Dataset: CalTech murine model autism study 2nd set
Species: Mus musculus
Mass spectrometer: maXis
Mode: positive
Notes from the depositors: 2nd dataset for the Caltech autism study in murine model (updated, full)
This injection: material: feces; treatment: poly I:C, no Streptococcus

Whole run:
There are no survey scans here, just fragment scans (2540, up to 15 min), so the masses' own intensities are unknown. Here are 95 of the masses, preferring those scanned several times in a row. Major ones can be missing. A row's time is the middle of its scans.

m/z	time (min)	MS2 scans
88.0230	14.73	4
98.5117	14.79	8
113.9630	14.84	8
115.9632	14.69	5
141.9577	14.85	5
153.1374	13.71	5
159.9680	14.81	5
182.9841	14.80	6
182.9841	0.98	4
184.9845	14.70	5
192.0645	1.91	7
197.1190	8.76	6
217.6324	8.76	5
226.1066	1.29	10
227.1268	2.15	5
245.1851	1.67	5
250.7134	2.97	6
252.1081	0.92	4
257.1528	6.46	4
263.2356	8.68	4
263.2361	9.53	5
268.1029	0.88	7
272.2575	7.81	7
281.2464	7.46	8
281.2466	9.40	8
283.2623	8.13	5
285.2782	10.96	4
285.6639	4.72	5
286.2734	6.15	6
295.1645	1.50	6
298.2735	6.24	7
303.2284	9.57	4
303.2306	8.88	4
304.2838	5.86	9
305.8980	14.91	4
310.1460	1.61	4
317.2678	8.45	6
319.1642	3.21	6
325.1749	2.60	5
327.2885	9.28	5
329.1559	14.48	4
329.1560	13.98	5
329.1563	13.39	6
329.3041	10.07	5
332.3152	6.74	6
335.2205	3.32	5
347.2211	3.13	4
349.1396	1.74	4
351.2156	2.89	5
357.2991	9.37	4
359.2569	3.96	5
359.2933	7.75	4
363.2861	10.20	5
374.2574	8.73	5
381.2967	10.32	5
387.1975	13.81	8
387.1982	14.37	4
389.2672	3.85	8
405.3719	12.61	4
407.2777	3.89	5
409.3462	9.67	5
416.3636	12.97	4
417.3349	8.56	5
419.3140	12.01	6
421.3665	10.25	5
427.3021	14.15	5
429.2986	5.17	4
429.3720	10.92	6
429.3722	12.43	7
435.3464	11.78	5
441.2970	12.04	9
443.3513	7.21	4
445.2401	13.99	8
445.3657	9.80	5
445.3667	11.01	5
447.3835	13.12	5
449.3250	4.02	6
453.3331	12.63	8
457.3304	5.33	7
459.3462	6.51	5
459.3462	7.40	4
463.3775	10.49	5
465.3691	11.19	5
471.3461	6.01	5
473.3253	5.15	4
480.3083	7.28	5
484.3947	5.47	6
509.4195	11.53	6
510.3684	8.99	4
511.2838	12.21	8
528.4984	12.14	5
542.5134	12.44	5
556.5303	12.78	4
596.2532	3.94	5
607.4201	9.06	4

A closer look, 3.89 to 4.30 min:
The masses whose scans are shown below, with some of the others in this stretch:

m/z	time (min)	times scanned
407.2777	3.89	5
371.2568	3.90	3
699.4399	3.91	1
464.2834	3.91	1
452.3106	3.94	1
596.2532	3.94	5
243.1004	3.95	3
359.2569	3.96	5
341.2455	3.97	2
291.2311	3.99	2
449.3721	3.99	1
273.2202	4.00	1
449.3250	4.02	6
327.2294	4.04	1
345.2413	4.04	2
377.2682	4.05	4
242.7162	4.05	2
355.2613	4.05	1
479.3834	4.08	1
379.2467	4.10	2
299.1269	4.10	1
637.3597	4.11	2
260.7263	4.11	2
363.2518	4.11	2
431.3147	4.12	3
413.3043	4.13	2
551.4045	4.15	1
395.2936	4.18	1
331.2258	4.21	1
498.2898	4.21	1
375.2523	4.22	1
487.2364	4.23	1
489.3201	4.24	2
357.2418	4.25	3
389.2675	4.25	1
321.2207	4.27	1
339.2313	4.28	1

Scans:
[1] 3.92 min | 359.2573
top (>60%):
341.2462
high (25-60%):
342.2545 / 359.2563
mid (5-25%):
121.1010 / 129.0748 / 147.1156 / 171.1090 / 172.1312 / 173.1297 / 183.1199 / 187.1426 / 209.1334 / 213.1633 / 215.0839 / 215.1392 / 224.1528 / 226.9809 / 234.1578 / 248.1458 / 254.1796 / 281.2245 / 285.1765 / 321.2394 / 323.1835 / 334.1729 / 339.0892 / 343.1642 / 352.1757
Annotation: Composition C23H35O3+; not identified further. Estimated probability 0.98.
Candidates for C23H34O3 [M+H]+, with the chance of each: 11beta-Hydroxy-6alpha,11-dimethylpregn-4-ene-3,20-dione, CC(=O)C1CCC2C3CC(C)C4=CC(=O)CCC4(C)C3C(C)(O)CC12C, p=14% | CC(=O)C1CCC2(C)C(CCC3C4CCC(C(C)=O)C4(C)CC(=O)C32)C1, p=4% | other, p=82%
Peaks: 121.1010 C9H13+ | 147.1156 C11H15+ | 213.1633 C16H21+ | 281.2245 C21H29+ | 341.2462 C23H33O2+ | 342.2545 C23H34O2+• | 359.2563 C23H35O3+ (precursor)

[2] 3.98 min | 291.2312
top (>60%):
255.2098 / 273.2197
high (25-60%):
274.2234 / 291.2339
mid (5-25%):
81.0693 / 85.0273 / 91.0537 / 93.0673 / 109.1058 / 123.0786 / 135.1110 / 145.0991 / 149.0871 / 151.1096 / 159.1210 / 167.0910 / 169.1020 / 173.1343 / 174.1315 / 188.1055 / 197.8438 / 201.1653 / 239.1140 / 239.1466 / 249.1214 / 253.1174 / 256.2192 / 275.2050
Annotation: Composition C19H31O2+; not identified further. Estimated probability 1.00. Class: Steroids and steroid derivatives.
Candidates for C19H30O2 [M+H]+, with the chance of each: androst-5-en-3beta,17beta-diol, CC12CCC(O)CC1=CCC1C2CCC2(C)C(O)CCC12, p=35% | Androsterone, CC12CCC3C(CCC4CC(O)CCC43C)C1CCC2=O, p=6% | CC12CCC(O)CC1CCC1C2=CCC2(C)C(O)CCC12 (in silico), p=3% | other, p=56%
Peaks: 81.0693 C6H9+ | 85.0273 C4H5O2+ | 91.0537 C7H7+ | 255.2098 C19H27+ | 273.2197 C19H29O+

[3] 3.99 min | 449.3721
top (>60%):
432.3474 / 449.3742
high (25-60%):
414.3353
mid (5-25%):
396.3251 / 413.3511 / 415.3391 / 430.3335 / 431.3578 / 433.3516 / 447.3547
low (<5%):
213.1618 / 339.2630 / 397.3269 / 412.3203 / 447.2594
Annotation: Precursor loses H2O + NH3 to 414.3353, 2 H2O to 413.3511.

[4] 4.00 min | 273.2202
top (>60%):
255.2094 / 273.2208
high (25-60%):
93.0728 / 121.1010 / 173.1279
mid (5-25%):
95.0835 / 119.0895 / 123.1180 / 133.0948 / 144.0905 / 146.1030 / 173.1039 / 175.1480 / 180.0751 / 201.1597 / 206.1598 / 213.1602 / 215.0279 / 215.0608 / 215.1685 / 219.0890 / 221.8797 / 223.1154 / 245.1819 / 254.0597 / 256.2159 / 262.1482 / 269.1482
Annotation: Composition C19H29O+; not identified further. Much of the strong signal is not assigned to this ion.

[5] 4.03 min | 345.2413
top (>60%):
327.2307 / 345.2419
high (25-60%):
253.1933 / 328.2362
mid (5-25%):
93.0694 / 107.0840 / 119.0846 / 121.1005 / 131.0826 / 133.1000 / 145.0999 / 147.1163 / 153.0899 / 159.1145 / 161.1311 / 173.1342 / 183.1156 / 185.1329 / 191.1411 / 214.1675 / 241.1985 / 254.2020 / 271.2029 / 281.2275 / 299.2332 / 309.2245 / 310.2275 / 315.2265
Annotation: Composition C22H33O3+; not identified further. Estimated probability 1.00.
Peaks: 93.0694 C7H9+ | 107.0840 C8H11+ | 119.0846 C9H11+ | 121.1005 C9H13+ | 133.1000 C10H13+ | 145.0999 C11H13+ | 147.1163 C11H15+ | 153.0899 C9H13O2+ | 161.1311 C12H17+ | 183.1156 C14H15+ | 253.1933 C19H25+ | 327.2307 C22H31O2+ | 345.2419 C22H33O3+ (precursor)

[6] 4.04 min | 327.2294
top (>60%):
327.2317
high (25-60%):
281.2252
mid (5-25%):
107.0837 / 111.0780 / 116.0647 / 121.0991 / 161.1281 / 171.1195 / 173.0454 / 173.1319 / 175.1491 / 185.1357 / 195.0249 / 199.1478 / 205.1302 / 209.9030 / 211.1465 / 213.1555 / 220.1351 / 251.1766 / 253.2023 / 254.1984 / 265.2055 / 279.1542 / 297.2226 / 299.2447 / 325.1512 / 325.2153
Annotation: Tentative composition C22H31O2+. May be an in-source fragment.

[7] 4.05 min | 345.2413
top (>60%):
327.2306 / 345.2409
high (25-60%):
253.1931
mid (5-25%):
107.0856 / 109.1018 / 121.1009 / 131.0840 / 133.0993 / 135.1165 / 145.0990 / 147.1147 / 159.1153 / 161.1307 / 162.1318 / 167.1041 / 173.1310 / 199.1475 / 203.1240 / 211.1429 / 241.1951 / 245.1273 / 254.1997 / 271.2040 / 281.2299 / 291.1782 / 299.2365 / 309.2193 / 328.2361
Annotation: Composition C22H33O3+; not identified further. Estimated probability 1.00.
Candidates, with the chance of each: Dinorhyocholic acid, CC(C(=O)O)C1CCC2C3C(O)C(O)C4CC(O)CCC4(C)C3CCC12C as [M+H-2H2O]+, p=17% | CC1C(=O)OC2CC3C4CCC5CC6OC6CC5(C)C4CCC3(C)C21 as [M+H]+, p=9% | CC1C(=O)OC2CC3C4CCC5CC(O)C(O)CC5(C)C4CCC3(C)C21 as [M+H-H2O]+, p=7% | CC(C(=O)O)C1CCC2C3CC(=O)C45CC4CCC5(C)C3CCC12C as [M+H]+, p=4% | CC1C(=O)OC2CC3C4CCC5CC(=O)CCC5(C)C4CCC3(C)C21 as [M+H]+, p=4% | other, p=59%
Peaks: 107.0856 C8H11+ | 121.1009 C9H13+ | 131.0840 C10H11+ | 135.1165 C10H15+ | 159.1153 C12H15+ | 161.1307 C12H17+ | 173.1310 C13H17+ | 199.1475 C15H19+ | 253.1931 C19H25+ | 271.2040 C19H27O+ | 299.2365 C21H31O+ | 309.2193 C22H29O+ | 327.2306 C22H31O2+ | 345.2409 C22H33O3+ (precursor)

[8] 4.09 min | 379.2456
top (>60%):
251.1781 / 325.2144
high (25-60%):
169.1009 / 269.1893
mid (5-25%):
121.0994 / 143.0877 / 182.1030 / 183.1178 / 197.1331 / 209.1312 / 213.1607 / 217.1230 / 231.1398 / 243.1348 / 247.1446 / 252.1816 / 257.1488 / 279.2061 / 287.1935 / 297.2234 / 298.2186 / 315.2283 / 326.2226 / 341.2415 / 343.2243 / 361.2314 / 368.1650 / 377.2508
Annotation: Tentative composition C22H35O5+. A better scan would help confirm this. Estimated probability 0.79.
Peaks: 169.1009 C13H13+ | 251.1781 C19H23+ | 269.1893 C19H25O+ | 325.2144 C22H29O2+ | 326.2226 C22H30O2+• | 343.2243 C22H31O3+

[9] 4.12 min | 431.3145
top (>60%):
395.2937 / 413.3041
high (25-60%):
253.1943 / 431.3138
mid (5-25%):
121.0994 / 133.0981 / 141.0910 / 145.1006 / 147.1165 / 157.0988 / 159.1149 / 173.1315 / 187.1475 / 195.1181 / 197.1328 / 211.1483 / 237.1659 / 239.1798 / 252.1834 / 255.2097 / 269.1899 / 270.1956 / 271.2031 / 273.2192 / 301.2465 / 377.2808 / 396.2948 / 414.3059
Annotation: Composition C27H43O4+; not identified further. Estimated probability 1.00. Class: Steroids and steroid derivatives.
Peaks: 141.0910 C8H13O2+ | 145.1006 C11H13+ | 147.1165 C11H15+ | 173.1315 C13H17+ | 187.1475 C14H19+ | 253.1943 C19H25+ | 255.2097 C19H27+ | 273.2192 C19H29O+ | 377.2808 C27H37O+ | 395.2937 C27H39O2+ | 413.3041 C27H41O3+ | 431.3138 C27H43O4+ (precursor)

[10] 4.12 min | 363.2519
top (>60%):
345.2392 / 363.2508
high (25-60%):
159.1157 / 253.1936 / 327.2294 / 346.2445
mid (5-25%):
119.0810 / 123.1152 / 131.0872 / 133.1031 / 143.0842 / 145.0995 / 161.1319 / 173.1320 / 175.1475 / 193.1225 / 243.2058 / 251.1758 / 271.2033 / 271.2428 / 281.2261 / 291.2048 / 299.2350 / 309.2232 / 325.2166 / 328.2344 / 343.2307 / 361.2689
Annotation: Composition C22H35O4+; not identified further. Estimated probability 1.00. Class: Steroids and steroid derivatives.
Peaks: 143.0842 C11H11+ | 145.0995 C11H13+ | 159.1157 C12H15+ | 161.1319 C12H17+ | 173.1320 C13H17+ | 175.1475 C13H19+ | 253.1936 C19H25+ | 271.2033 C19H27O+ | 281.2261 C21H29+ | 299.2350 C21H31O+ | 327.2294 C22H31O2+ | 345.2392 C22H33O3+ | 363.2508 C22H35O4+ (precursor)

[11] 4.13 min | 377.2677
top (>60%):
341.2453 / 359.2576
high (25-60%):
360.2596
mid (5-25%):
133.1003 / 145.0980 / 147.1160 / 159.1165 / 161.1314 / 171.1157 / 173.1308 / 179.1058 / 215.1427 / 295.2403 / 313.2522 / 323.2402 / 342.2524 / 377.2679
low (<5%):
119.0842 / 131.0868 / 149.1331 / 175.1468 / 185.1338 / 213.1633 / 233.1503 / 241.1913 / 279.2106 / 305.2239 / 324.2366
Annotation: Level 3: related to the [M+H-2H2O]+ ion of 3alpha,6beta,7beta,12alpha-Tetrahydroxy-5beta-cholan-24-oic Acid, CC(CCC(=O)O)C1CCC2C3C(O)C(O)C4CC(O)CCC4(C)C3CC(O)C12C, with -C (-12.0000 Da). Ion formula C23H37O4+. The link is tentative.
Peaks: 119.0842 C9H11+ | 133.1003 C10H13+ | 147.1160 C11H15+ | 159.1165 C12H15+ | 161.1314 C12H17+ | 171.1157 C13H15+ | 173.1308 C13H17+ | 175.1468 C13H19+ | 213.1633 C16H21+ | 215.1427 C15H19O+ | 295.2403 C22H31+ | 305.2239 C23H29+ | 313.2522 C22H33O+ | 341.2453 C23H33O2+ | 342.2524 C23H34O2+• | 359.2576 C23H35O3+ | 377.2679 C23H37O4+ (precursor)

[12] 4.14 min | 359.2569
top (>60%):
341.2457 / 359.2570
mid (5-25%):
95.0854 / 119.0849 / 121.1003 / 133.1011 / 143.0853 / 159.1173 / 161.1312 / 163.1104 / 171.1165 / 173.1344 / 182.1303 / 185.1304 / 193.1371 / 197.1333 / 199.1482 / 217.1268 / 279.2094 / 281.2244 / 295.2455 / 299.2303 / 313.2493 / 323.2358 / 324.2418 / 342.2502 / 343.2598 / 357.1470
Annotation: Composition C23H35O3+; not identified further. Estimated probability 1.00.
Peaks: 95.0854 C7H11+ | 119.0849 C9H11+ | 121.1003 C9H13+ | 133.1011 C10H13+ | 143.0853 C11H11+ | 161.1312 C12H17+ | 163.1104 C11H15O+ | 171.1165 C13H15+ | 279.2094 C21H27+ | 281.2244 C21H29+ | 323.2358 C23H31O+ | 341.2457 C23H33O2+ | 359.2570 C23H35O3+ (precursor)

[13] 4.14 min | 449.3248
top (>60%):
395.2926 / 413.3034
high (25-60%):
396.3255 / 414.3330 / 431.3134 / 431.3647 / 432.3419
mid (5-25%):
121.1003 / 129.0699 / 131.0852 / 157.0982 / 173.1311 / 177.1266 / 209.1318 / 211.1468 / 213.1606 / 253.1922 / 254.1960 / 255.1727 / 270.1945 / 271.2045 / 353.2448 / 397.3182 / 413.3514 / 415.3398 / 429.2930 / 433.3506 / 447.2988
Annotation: Composition C27H45O5+; not identified further. Estimated probability 0.99. Class: Steroids and steroid derivatives.
Peaks: 121.1003 C9H13+ | 129.0699 C10H9+ | 131.0852 C10H11+ | 173.1311 C13H17+ | 177.1266 C12H17O+ | 209.1318 C16H17+ | 211.1468 C16H19+ | 271.2045 C19H27O+ | 353.2448 C24H33O2+ | 395.2926 C27H39O2+ | 413.3034 C27H41O3+ | 431.3134 C27H43O4+

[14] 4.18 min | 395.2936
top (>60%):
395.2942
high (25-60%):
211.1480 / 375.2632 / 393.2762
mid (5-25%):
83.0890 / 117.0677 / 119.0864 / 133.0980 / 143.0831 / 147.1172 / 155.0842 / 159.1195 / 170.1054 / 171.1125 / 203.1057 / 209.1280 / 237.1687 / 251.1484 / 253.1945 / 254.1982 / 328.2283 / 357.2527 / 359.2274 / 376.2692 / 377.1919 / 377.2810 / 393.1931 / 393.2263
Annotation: Tentative composition C27H39O2+.

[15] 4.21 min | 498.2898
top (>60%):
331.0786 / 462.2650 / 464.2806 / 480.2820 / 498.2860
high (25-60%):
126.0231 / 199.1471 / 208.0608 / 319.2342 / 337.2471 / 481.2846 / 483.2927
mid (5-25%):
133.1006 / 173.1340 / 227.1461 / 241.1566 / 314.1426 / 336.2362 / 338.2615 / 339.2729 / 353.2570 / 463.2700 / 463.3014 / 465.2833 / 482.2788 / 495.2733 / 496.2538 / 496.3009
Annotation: Precursor loses C6H10O5 to 336.2362. Low-mass fragments fit 133.1006 C10H13+.

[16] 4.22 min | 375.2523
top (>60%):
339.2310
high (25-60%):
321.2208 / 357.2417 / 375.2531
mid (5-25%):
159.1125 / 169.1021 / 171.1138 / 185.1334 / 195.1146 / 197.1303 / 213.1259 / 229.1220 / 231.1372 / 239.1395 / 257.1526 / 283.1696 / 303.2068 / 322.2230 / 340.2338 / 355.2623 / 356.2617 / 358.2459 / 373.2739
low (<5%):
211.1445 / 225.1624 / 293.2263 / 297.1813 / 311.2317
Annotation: Composition C23H35O4+; not identified further. Estimated probability 1.00.
Candidates for C23H34O4 [M+H]+, with the chance of each: Digitoxigenin, CC12CCC(O)CC1CCC1C2CCC2(C)C(C3=CC(=O)OC3)CCC12O, p=5% | CC12CCC(O)CC1CCC1C2CC(O)C2(C)C(C3=CC(=O)OC3)CCC12, p=4% | CC12CCC(O)CC1CCC1(O)C2CCC2(C)C(C3=CC(=O)OC3)CCC21, p=4% | CC(CC(=O)O)C1CCC2C3C(=O)CC4CC(=O)CCC4(C)C3CCC12C, p=4% | Calcitroate, C=C1C(=CC=C2CCCC3(C)C2CCC3C(C)CC(=O)O)CC(O)CC1O, p=4% | other, p=79%
Peaks: 213.1259 C15H17O+ | 225.1624 C17H21+ | 229.1220 C15H17O2+ | 231.1372 C15H19O2+ | 257.1526 C17H21O2+ | 321.2208 C23H29O+ | 339.2310 C23H31O2+ | 357.2417 C23H33O3+ | 375.2531 C23H35O4+ (precursor)

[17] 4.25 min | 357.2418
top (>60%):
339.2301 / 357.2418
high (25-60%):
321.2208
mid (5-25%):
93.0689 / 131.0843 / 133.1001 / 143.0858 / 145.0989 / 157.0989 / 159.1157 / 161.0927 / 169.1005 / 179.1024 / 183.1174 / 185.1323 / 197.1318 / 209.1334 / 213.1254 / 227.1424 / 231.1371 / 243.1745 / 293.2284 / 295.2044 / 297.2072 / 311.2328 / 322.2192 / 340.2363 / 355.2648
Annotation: Composition C23H33O3+; not identified further. Estimated probability 1.00. Class: Steroids and steroid derivatives.
Candidates, with the chance of each: Digitoxigenin, CC12CCC(O)CC1CCC1C2CCC2(C)C(C3=CC(=O)OC3)CCC12O as [M+H-H2O]+, p=10% | beta-Anhydroepidigitoxigenin, CC12CCC3C(CCC4CC(O)CCC43C)C1=CCC2C1=CC(=O)OC1 as [M+H]+, p=8% | CC12CCC(O)CC1=CCC1C2CCC2(C)C1C1CC1C21CCC(=O)O1 as [M+H]+, p=3% | other, p=79%
Peaks: 93.0689 C7H9+ | 131.0843 C10H11+ | 133.1001 C10H13+ | 143.0858 C11H11+ | 159.1157 C12H15+ | 169.1005 C13H13+ | 185.1323 C14H17+ | 197.1318 C15H17+ | 213.1254 C15H17O+ | 227.1424 C16H19O+ | 231.1371 C15H19O2+ | 295.2044 C21H27O+ | 321.2208 C23H29O+ | 339.2301 C23H31O2+ | 357.2418 C23H33O3+ (precursor)

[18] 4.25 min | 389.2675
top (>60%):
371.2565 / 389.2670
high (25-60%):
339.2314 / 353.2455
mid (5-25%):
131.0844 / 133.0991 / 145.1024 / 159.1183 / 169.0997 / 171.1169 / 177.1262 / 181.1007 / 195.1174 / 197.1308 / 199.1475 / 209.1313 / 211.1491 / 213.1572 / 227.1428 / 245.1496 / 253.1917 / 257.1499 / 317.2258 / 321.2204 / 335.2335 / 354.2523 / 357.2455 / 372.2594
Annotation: Composition C24H37O4+; not identified further. Estimated probability 1.00. Class: Steroids and steroid derivatives.
Candidates, with the chance of each: 3beta-Hydroxy-11-oxo-5beta-chol-8-en-24-oic Acid, CC(CCC(=O)O)C1CCC2C3=C(C(=O)CC21C)C1(C)CCC(O)CC1CC3 as [M+H]+, p=4% | 3,12-Diketocholanic acid, CC(CCC(=O)O)C1CCC2C3CCC4CC(=O)CCC4(C)C3CC(=O)C12C as [M+H]+, p=4% | 3beta,7alpha,12alpha-Trihydroxychol-5-en-24-oic Acid, CC(CCC(=O)O)C1CCC2C3C(O)C=C4CC(O)CCC4(C)C3CC(O)C12C as [M+H-H2O]+, p=3% | other, p=89%
Peaks: 131.0844 C10H11+ | 169.0997 C13H13+ | 171.1169 C13H15+ | 177.1262 C12H17O+ | 181.1007 C14H13+ | 197.1308 C15H17+ | 199.1475 C15H19+ | 209.1313 C16H17+ | 227.1428 C16H19O+ | 317.2258 C24H29+ | 321.2204 C23H29O+ | 339.2314 C23H31O2+ | 353.2455 C24H33O2+ | 354.2523 C24H34O2+• | 371.2565 C24H35O3+ | 389.2670 C24H37O4+ (precursor)

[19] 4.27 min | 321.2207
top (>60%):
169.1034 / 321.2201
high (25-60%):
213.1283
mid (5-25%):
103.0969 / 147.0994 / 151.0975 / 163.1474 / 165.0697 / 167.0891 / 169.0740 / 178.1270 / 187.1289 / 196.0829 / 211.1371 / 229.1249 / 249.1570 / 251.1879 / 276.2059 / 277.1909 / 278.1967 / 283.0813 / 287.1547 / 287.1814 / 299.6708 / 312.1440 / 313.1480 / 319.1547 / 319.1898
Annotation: Low-mass fragments fit 165.0697 C13H9+, 163.1474 C12H19+, 103.0969 C3H11N4+.

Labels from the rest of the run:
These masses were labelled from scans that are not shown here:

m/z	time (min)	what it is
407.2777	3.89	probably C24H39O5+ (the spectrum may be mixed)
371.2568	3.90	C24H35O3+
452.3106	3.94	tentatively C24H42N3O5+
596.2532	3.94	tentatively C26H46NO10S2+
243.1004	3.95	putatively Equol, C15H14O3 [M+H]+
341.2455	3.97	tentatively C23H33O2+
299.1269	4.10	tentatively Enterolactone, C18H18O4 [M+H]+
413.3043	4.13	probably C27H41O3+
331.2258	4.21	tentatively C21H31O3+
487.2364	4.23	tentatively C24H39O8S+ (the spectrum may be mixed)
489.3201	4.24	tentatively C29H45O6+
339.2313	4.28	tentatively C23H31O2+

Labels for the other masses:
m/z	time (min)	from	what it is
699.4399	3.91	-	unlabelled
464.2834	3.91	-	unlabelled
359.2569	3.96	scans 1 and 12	C23H35O3+
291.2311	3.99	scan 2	C19H31O2+
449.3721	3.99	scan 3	unlabelled
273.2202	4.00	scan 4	probably C19H29O+ (the spectrum may be mixed)
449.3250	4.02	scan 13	C27H45O5+
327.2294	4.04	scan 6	tentatively C22H31O2+
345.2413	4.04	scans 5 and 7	C22H33O3+
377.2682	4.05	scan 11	C23H37O4+
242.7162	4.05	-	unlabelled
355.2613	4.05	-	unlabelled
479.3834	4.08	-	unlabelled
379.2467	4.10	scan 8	tentatively C22H35O5+
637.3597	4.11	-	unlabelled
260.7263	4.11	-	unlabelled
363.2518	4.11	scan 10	C22H35O4+
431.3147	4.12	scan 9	C27H43O4+
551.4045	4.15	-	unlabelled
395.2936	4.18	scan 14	tentatively C27H39O2+
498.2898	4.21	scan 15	unlabelled
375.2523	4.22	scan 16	C23H35O4+
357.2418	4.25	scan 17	C23H33O3+
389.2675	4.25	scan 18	C24H37O4+
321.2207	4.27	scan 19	unlabelled